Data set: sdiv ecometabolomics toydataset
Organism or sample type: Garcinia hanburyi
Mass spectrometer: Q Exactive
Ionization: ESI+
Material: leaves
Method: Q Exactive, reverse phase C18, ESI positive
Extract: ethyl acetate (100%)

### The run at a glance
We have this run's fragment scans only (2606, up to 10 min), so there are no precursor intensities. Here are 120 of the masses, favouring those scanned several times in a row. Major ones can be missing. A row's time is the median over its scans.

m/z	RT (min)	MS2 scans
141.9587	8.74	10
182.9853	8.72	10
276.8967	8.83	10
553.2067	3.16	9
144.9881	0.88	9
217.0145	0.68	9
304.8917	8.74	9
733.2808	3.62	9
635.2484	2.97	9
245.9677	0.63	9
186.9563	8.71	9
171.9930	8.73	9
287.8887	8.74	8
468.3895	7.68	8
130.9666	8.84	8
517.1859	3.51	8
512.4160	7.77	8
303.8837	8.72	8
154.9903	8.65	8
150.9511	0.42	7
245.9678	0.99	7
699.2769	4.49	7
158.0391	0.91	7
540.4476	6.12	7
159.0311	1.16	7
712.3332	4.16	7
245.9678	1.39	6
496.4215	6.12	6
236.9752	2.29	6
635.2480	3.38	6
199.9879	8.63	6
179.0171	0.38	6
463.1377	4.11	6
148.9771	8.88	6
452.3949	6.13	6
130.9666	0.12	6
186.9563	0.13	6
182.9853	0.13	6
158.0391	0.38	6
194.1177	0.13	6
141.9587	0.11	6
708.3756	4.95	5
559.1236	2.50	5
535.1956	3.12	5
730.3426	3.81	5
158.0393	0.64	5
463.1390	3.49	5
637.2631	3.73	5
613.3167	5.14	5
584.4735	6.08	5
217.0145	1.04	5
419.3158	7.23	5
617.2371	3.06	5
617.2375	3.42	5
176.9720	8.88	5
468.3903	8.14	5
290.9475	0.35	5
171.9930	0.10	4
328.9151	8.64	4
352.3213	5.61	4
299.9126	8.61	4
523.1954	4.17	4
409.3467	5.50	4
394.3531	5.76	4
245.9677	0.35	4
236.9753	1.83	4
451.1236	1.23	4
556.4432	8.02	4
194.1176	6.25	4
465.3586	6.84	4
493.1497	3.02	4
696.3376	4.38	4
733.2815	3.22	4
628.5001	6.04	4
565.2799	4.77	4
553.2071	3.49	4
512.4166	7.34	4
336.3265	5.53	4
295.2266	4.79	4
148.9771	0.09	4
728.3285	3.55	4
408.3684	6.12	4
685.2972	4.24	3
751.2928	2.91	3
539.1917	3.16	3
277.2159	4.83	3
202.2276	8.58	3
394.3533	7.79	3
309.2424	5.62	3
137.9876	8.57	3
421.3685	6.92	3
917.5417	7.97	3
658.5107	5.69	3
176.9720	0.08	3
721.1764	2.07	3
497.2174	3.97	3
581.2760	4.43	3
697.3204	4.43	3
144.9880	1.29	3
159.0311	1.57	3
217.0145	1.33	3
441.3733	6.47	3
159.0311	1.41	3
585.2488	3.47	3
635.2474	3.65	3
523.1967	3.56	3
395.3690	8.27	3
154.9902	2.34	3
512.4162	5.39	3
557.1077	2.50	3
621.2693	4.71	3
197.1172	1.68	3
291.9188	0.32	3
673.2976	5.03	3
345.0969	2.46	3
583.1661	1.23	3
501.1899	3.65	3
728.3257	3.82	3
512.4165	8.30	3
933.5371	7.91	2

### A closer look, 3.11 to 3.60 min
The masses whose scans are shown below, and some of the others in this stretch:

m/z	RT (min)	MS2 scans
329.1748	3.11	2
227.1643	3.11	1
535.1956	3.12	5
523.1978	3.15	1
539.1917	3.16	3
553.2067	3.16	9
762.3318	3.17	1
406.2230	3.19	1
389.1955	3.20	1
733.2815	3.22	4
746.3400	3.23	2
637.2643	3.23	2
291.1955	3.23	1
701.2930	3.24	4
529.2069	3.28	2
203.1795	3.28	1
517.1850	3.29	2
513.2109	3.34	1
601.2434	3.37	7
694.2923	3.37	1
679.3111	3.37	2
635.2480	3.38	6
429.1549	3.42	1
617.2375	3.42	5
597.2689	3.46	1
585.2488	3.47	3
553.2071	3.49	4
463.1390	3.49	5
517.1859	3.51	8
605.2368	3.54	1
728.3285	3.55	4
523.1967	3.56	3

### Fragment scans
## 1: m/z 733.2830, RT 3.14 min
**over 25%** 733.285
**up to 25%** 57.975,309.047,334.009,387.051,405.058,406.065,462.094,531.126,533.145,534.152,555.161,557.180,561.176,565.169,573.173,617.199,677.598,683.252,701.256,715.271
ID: Neutral losses: H2O to 715.271, CH4O to 701.256. Formula candidates: C33H50O16P+ 0.52; C38H46NaO13+ 0.26. If right, neutral C33H49O16P, [M+H]+. If C33H50O16P+: assigned product ions: 715.271 C33H48O15P+, 701.256 C32H46O15P+, 683.252 C32H44O14P+, 617.199 C27H38O14P+, 573.173 C25H34O13P+, 565.169 C23H34O14P+, 561.176 C24H34O13P+, 557.180 C25H34O12P+, 555.161 C25H32O12P+, 533.145 C22H30O13P+, 531.126 C22H28O13P+, 405.058 C15H18O11P+.

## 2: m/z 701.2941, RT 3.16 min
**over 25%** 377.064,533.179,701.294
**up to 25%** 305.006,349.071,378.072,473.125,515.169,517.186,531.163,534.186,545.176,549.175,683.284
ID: C38H46NaO11+; most likely C38H46O11 as [M+Na]+. No structure assigned. Another ion of the same compound would help confirm this.
Fragment ions:
  m/z 377.064 C19H14NaO7+
  m/z 378.072 C19H15NaO7+•
  m/z 683.284 C38H44NaO10+ (H2O lost)
  m/z 701.294 C38H46NaO11+ precursor

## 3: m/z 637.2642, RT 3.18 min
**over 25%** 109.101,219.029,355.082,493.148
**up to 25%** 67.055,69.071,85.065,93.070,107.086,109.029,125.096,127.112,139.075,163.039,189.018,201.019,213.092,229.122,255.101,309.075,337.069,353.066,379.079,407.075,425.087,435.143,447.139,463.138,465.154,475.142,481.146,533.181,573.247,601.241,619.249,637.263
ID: Low-mass fragments fit 109.101 C8H13+, 109.029 C6H5O2+, 93.070 C7H9+, 85.065 C5H9O+, 69.071 C5H9+, 67.055 C5H7+. Formula candidates: C35H41O11+ 0.47.

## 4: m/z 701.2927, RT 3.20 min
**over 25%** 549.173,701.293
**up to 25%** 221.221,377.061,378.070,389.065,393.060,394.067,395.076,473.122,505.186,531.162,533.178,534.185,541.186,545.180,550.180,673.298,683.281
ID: C38H46NaO11+; most likely C38H46O11 as [M+Na]+. No structure assigned. Another ion of the same compound would help confirm this.
Fragment ions:
  m/z 531.162 C28H28NaO9+ (C10H18O2 lost)
  m/z 533.178 C28H30NaO9+ (C10H16O2 lost)
  m/z 549.173 C28H30NaO10+ (C10H16O lost)
  m/z 683.281 C38H44NaO10+ (H2O lost)
  m/z 701.293 C38H46NaO11+ precursor

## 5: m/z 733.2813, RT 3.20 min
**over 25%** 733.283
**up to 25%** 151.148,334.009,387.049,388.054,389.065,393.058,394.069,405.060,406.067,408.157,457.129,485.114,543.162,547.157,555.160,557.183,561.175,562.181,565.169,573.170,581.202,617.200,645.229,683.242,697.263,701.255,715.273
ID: Neutral losses: H2O to 715.273, CH4O to 701.255, 2 H2O to 697.263. Low-mass fragments fit 151.148 C11H19+.

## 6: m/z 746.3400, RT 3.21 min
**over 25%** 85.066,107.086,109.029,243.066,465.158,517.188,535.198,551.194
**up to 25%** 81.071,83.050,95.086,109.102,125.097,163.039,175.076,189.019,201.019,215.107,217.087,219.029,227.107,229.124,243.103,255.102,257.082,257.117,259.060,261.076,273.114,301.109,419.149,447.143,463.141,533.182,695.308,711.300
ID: Low-mass fragments fit 125.097 C8H13O+, 109.102 C8H13+, 109.029 C6H5O2+, 107.086 C8H11+, 95.086 C7H11+, 85.066 C5H9O+, 83.050 C5H7O+, 81.071 C6H9+.

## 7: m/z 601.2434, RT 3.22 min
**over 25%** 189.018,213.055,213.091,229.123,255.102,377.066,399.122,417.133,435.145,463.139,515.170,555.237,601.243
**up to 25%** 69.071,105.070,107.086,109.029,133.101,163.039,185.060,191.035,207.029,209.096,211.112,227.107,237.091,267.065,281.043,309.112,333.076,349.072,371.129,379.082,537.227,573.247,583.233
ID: Tentative composition C35H37O9+.
Fragment ions:
  m/z 69.071 C5H9+
  m/z 105.070 C8H9+
  m/z 107.086 C8H11+
  m/z 109.029 C6H5O2+
  m/z 133.101 C10H13+
  m/z 163.039 C9H7O3+
  m/z 185.060 C12H9O2+
  m/z 191.035 C10H7O4+
  m/z 207.029 C10H7O5+
  m/z 209.096 C15H13O+
  m/z 211.112 C15H15O+
  m/z 213.055 C13H9O3+
  m/z 213.091 C14H13O2+
  m/z 227.107 C15H15O2+
  m/z 229.123 C15H17O2+
  m/z 237.091 C16H13O2+
  m/z 255.102 C16H15O3+
  m/z 267.065 C16H11O4+
  m/z 309.112 C19H17O4+
  m/z 333.076 C20H13O5+
  m/z 349.072 C20H13O6+
  m/z 371.129 C24H19O4+
  m/z 377.066 C21H13O7+
  m/z 379.082 C21H15O7+
  m/z 399.122 C25H19O5+
  m/z 417.133 C25H21O6+ (C10H16O3 lost)
  m/z 435.145 C25H23O7+ (C10H14O2 lost)
  m/z 463.139 C26H23O8+ (C9H14O lost)
  m/z 515.170 C30H27O8+ (C5H10O lost)
  m/z 537.227 C34H33O6+ (CH2O2 + H2O lost)
  m/z 555.237 C34H35O7+ (CH2O2 lost)
  m/z 573.247 C34H37O8+ (CO lost)
  m/z 583.233 C35H35O8+ (H2O lost)
  m/z 601.243 C35H37O9+ precursor

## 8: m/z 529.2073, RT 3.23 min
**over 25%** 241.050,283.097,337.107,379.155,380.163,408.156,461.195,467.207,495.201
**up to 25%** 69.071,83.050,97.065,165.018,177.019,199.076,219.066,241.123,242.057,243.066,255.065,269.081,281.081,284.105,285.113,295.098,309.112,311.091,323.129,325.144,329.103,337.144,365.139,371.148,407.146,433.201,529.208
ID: Formula candidates: C28H33O10+ 0.83. If C28H33O10+: fragment formulas: 467.207 C27H31O7+, 433.201 C27H29O5+, 379.155 C23H23O5+, 365.139 C22H21O5+, 337.144 C21H21O4+, 337.107 C20H17O5+, 329.103 C18H17O6+, 325.144 C20H21O4+, 323.129 C20H19O4+, 311.091 C18H15O5+, 309.112 C19H17O4+, 295.098 C18H15O4+, 285.113 C17H17O4+, 283.097 C17H15O4+, 281.081 C17H13O4+, 269.081 C16H13O4+, 255.065 C15H11O4+, 243.066 C14H11O4+, 241.123 C16H17O2+, 241.050 C14H9O4+, 219.066 C12H11O4+, 199.076 C13H11O2+, 177.019 C9H5O4+, 165.018 C8H5O4+, 97.065 C6H9O+, 83.050 C5H7O+, 69.071 C5H9+.

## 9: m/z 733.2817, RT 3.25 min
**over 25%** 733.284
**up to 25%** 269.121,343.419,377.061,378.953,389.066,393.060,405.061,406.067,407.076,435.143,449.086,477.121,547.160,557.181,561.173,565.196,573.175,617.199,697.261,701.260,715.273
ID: Neutral losses: H2O to 715.273, 2 H2O to 697.261. Formula candidates: C35H45N2O15+ 0.49; C38H46NaO13+ 0.46.

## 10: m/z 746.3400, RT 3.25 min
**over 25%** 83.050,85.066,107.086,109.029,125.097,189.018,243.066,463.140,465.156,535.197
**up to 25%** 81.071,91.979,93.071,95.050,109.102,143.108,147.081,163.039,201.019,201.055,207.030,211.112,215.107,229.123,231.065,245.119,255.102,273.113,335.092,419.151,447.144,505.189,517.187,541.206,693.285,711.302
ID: Neutral losses: H2O + NH3 to 711.302. Low-mass fragments fit 143.108 C8H15O2+, 125.097 C8H13O+, 109.102 C8H13+, 109.029 C6H5O2+, 107.086 C8H11+, 95.050 C6H7O+, 93.071 C7H9+, 85.066 C5H9O+, 83.050 C5H7O+, 81.071 C6H9+.

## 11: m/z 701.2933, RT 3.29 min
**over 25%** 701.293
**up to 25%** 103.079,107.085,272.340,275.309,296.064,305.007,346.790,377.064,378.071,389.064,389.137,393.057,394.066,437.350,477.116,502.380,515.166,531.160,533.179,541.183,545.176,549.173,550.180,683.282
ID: C38H46NaO11+; most likely C38H46O11 as [M+Na]+. No structure assigned. Class: Benzopyrans. Another ion of the same compound would help confirm this.
Fragment ions:
  m/z 377.064 C19H14NaO7+
  m/z 389.064 C20H14NaO7+
  m/z 393.057 C19H14NaO8+
  m/z 477.116 C24H22NaO9+
  m/z 549.173 C28H30NaO10+ (C10H16O lost)
  m/z 683.282 C38H44NaO10+ (H2O lost)
  m/z 701.293 C38H46NaO11+ precursor

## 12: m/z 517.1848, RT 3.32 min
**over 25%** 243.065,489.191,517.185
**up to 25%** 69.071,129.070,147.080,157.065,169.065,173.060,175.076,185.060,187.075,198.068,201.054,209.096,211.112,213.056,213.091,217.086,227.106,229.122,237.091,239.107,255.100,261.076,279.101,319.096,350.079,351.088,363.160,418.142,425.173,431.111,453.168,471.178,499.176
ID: C30H29O8+; most likely C30H28O8 as [M+H]+. No structure assigned.
Fragment ions:
  m/z 69.071 C5H9+
  m/z 147.080 C10H11O+
  m/z 157.065 C11H9O+
  m/z 169.065 C12H9O+
  m/z 173.060 C11H9O2+
  m/z 175.076 C11H11O2+
  m/z 185.060 C12H9O2+
  m/z 187.075 C12H11O2+
  m/z 201.054 C12H9O3+
  m/z 209.096 C15H13O+
  m/z 211.112 C15H15O+
  m/z 213.056 C13H9O3+
  m/z 213.091 C14H13O2+
  m/z 217.086 C13H13O3+
  m/z 227.106 C15H15O2+
  m/z 229.122 C15H17O2+
  m/z 237.091 C16H13O2+
  m/z 239.107 C16H15O2+
  m/z 243.065 C14H11O4+
  m/z 261.076 C14H13O5+
  m/z 279.101 C18H15O3+
  m/z 319.096 C20H15O4+ (C10H14O4 lost)
  m/z 350.079 C20H14O6+•
  m/z 363.160 C23H23O4+ (C7H6O4 lost)
  m/z 418.142 C25H22O6+•
  m/z 431.111 C25H19O7+ (C5H10O lost)
  m/z 489.191 C29H29O7+ (CO lost)
  m/z 499.176 C30H27O7+ (H2O lost)
  m/z 517.185 C30H29O8+ precursor
Candidates for C30H28O8 [M+H]+, with the chance of each:
  C=C(C)C1Cc2c(oc3c(CC=C(C)C)c4c(c(O)c3c2=O)C=CC(C)(C)O4)C23OC12C(=O)C(O)=CC3=O (0.11)
  something else (0.89)

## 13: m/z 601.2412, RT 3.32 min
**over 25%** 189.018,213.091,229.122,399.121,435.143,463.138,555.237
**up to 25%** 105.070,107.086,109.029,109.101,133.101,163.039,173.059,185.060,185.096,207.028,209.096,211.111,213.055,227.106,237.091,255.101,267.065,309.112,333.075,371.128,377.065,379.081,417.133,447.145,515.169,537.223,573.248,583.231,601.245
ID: Tentative composition C35H37O9+.
Fragment ions:
  m/z 105.070 C8H9+
  m/z 107.086 C8H11+
  m/z 109.029 C6H5O2+
  m/z 109.101 C8H13+
  m/z 133.101 C10H13+
  m/z 163.039 C9H7O3+
  m/z 173.059 C11H9O2+
  m/z 185.060 C12H9O2+
  m/z 185.096 C13H13O+
  m/z 207.028 C10H7O5+
  m/z 209.096 C15H13O+
  m/z 211.111 C15H15O+
  m/z 213.055 C13H9O3+
  m/z 213.091 C14H13O2+
  m/z 227.106 C15H15O2+
  m/z 229.122 C15H17O2+
  m/z 237.091 C16H13O2+
  m/z 255.101 C16H15O3+
  m/z 267.065 C16H11O4+
  m/z 309.112 C19H17O4+
  m/z 333.075 C20H13O5+
  m/z 371.128 C24H19O4+
  m/z 377.065 C21H13O7+
  m/z 379.081 C21H15O7+
  m/z 417.133 C25H21O6+ (C10H16O3 lost)
  m/z 435.143 C25H23O7+ (C10H14O2 lost)
  m/z 447.145 C26H23O7+ (C9H14O2 lost)
  m/z 463.138 C26H23O8+ (C9H14O lost)
  m/z 515.169 C30H27O8+ (C5H10O lost)
  m/z 555.237 C34H35O7+ (CH2O2 lost)
  m/z 573.248 C34H37O8+ (CO lost)
  m/z 583.231 C35H35O8+ (H2O lost)
  m/z 601.245 C35H37O9+ precursor

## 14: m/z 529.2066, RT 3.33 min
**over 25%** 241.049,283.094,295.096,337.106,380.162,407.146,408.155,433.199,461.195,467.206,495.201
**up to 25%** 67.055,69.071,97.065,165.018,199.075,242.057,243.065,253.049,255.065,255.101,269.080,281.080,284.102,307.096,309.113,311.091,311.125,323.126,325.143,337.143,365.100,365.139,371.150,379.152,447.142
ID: Low-mass fragments fit 97.065 C6H9O+, 69.071 C5H9+, 67.055 C5H7+. Formula candidates: C26H34NaO10+ 0.10.

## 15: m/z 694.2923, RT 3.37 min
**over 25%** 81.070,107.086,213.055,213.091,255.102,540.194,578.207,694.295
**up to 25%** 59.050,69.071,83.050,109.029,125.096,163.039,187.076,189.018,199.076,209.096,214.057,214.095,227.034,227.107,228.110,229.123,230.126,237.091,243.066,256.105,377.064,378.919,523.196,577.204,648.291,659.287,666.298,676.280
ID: Neutral losses: CO to 666.298, CH2O2 to 648.291. Low-mass fragments fit 109.029 C6H5O2+, 107.086 C8H11+, 83.050 C5H7O+, 81.070 C6H9+, 69.071 C5H9+, 59.050 C3H7O+.

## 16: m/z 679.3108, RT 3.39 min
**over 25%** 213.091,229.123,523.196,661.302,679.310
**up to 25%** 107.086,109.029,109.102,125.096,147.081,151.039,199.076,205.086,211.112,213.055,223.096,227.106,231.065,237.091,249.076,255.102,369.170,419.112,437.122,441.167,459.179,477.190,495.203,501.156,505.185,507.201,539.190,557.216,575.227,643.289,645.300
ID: C38H47O11+; most likely C38H46O11 as [M+H]+. No structure assigned.
Fragment ions:
  m/z 107.086 C8H11+
  m/z 109.029 C6H5O2+
  m/z 109.102 C8H13+
  m/z 125.096 C8H13O+
  m/z 147.081 C10H11O+
  m/z 151.039 C8H7O3+
  m/z 199.076 C13H11O2+
  m/z 205.086 C12H13O3+
  m/z 211.112 C15H15O+
  m/z 213.055 C13H9O3+
  m/z 213.091 C14H13O2+
  m/z 223.096 C12H15O4+
  m/z 227.106 C15H15O2+
  m/z 229.123 C15H17O2+
  m/z 231.065 C13H11O4+
  m/z 237.091 C16H13O2+
  m/z 249.076 C13H13O5+
  m/z 255.102 C16H15O3+
  m/z 369.170 C22H25O5+
  m/z 419.112 C24H19O7+
  m/z 437.122 C24H21O8+
  m/z 459.179 C28H27O6+
  m/z 477.190 C28H29O7+
  m/z 495.203 C28H31O8+ (C10H16O3 lost)
  m/z 505.185 C29H29O8+ (C9H18O3 lost)
  m/z 507.201 C29H31O8+ (C9H16O3 lost)
  m/z 523.196 C29H31O9+ (C9H16O2 lost)
  m/z 539.190 C29H31O10+ (C9H16O lost)
  m/z 575.227 C33H35O9+ (C5H12O2 lost)
  m/z 643.289 C38H43O9+ (2 H2O lost)
  m/z 661.302 C38H45O10+ (H2O lost)
  m/z 679.310 C38H47O11+ precursor
Candidates for C38H46O11 [M+H]+, with the chance of each:
  CC(=CCC12OC(C)(C)C3CC(C=C4C(=O)c5c(O)c6c(c(CC(O)C(C)(C)O)c5OC431)OC(C)(CC=CC(C)(C)O)C=C6)C2=O)OC=O (0.19)
  something else (0.81)

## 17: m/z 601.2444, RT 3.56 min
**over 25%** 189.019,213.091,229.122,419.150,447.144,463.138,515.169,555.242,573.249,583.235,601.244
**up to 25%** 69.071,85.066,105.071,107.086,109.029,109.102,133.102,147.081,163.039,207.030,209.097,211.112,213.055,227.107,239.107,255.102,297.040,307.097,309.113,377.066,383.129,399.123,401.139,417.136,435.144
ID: Neutral losses: H2O to 583.235, CO to 573.249, CH2O2 to 555.242. Formula candidates: C35H37O9+ 0.83. If right, neutral C35H36O9, [M+H]+. If C35H37O9+: assigned ions: 583.235 C35H35O8+, 573.249 C34H37O8+, 555.242 C34H35O7+, 515.169 C30H27O8+, 463.138 C26H23O8+, 447.144 C26H23O7+, 435.144 C25H23O7+, 419.150 C25H23O6+, 417.136 C25H21O6+, 401.139 C25H21O5+, 399.123 C25H19O5+, 383.129 C25H19O4+, 377.066 C21H13O7+, 309.113 C19H17O4+, 307.097 C19H15O4+, 297.040 C16H9O6+, 255.102 C16H15O3+, 239.107 C16H15O2+, 229.122 C15H17O2+, 227.107 C15H15O2+, 213.091 C14H13O2+, 213.055 C13H9O3+, 211.112 C15H15O+, 209.097 C15H13O+, 207.030 C10H7O5+, 163.039 C9H7O3+, 147.081 C10H11O+, 133.102 C10H13+, 109.102 C8H13+, 109.029 C6H5O2+, 107.086 C8H11+, 105.071 C8H9+, 85.066 C5H9O+, 69.071 C5H9+.

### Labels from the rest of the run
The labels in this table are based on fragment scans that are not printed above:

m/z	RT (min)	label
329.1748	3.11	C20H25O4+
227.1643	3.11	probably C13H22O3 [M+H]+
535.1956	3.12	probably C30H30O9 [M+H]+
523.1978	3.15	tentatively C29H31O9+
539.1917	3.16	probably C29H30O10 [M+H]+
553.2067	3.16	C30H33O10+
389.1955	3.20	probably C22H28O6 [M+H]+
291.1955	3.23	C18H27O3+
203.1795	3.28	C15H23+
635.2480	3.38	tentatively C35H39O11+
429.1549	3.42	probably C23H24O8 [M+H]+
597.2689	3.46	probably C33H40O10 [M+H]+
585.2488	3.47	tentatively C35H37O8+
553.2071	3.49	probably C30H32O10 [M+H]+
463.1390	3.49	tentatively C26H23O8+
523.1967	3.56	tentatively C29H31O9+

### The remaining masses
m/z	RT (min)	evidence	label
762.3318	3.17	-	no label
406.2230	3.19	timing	probably [M+NH4]+ of the molecule that gives 389.1955 (C22H28O6)
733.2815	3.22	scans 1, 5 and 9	no label
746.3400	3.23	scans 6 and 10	no label
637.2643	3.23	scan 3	no label
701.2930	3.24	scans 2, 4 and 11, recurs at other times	probably C38H46O11 [M+Na]+ (perhaps background, or a peak's tail)
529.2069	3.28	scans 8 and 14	no label
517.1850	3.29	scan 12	probably C30H28O8 [M+H]+
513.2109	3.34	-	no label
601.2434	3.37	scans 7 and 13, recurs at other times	tentatively C35H37O9+ (perhaps background, or a peak's tail)
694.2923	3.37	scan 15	no label
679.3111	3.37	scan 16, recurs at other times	probably C38H46O11 [M+H]+ (perhaps background, or a peak's tail)
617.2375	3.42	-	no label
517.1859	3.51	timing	probably [M+H-2H2O]+ of the molecule that gives 553.2071 (C30H32O10)
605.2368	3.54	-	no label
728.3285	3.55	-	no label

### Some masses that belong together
- At 3.20 min, 2 masses probably come from one molecule, C22H28O6: 389.1955 [M+H]+ and 406.2230 [M+NH4]+.
- At 3.49 min, 2 masses probably come from one molecule, C30H32O10: 553.2071 [M+H]+ and 517.1859 [M+H-2H2O]+.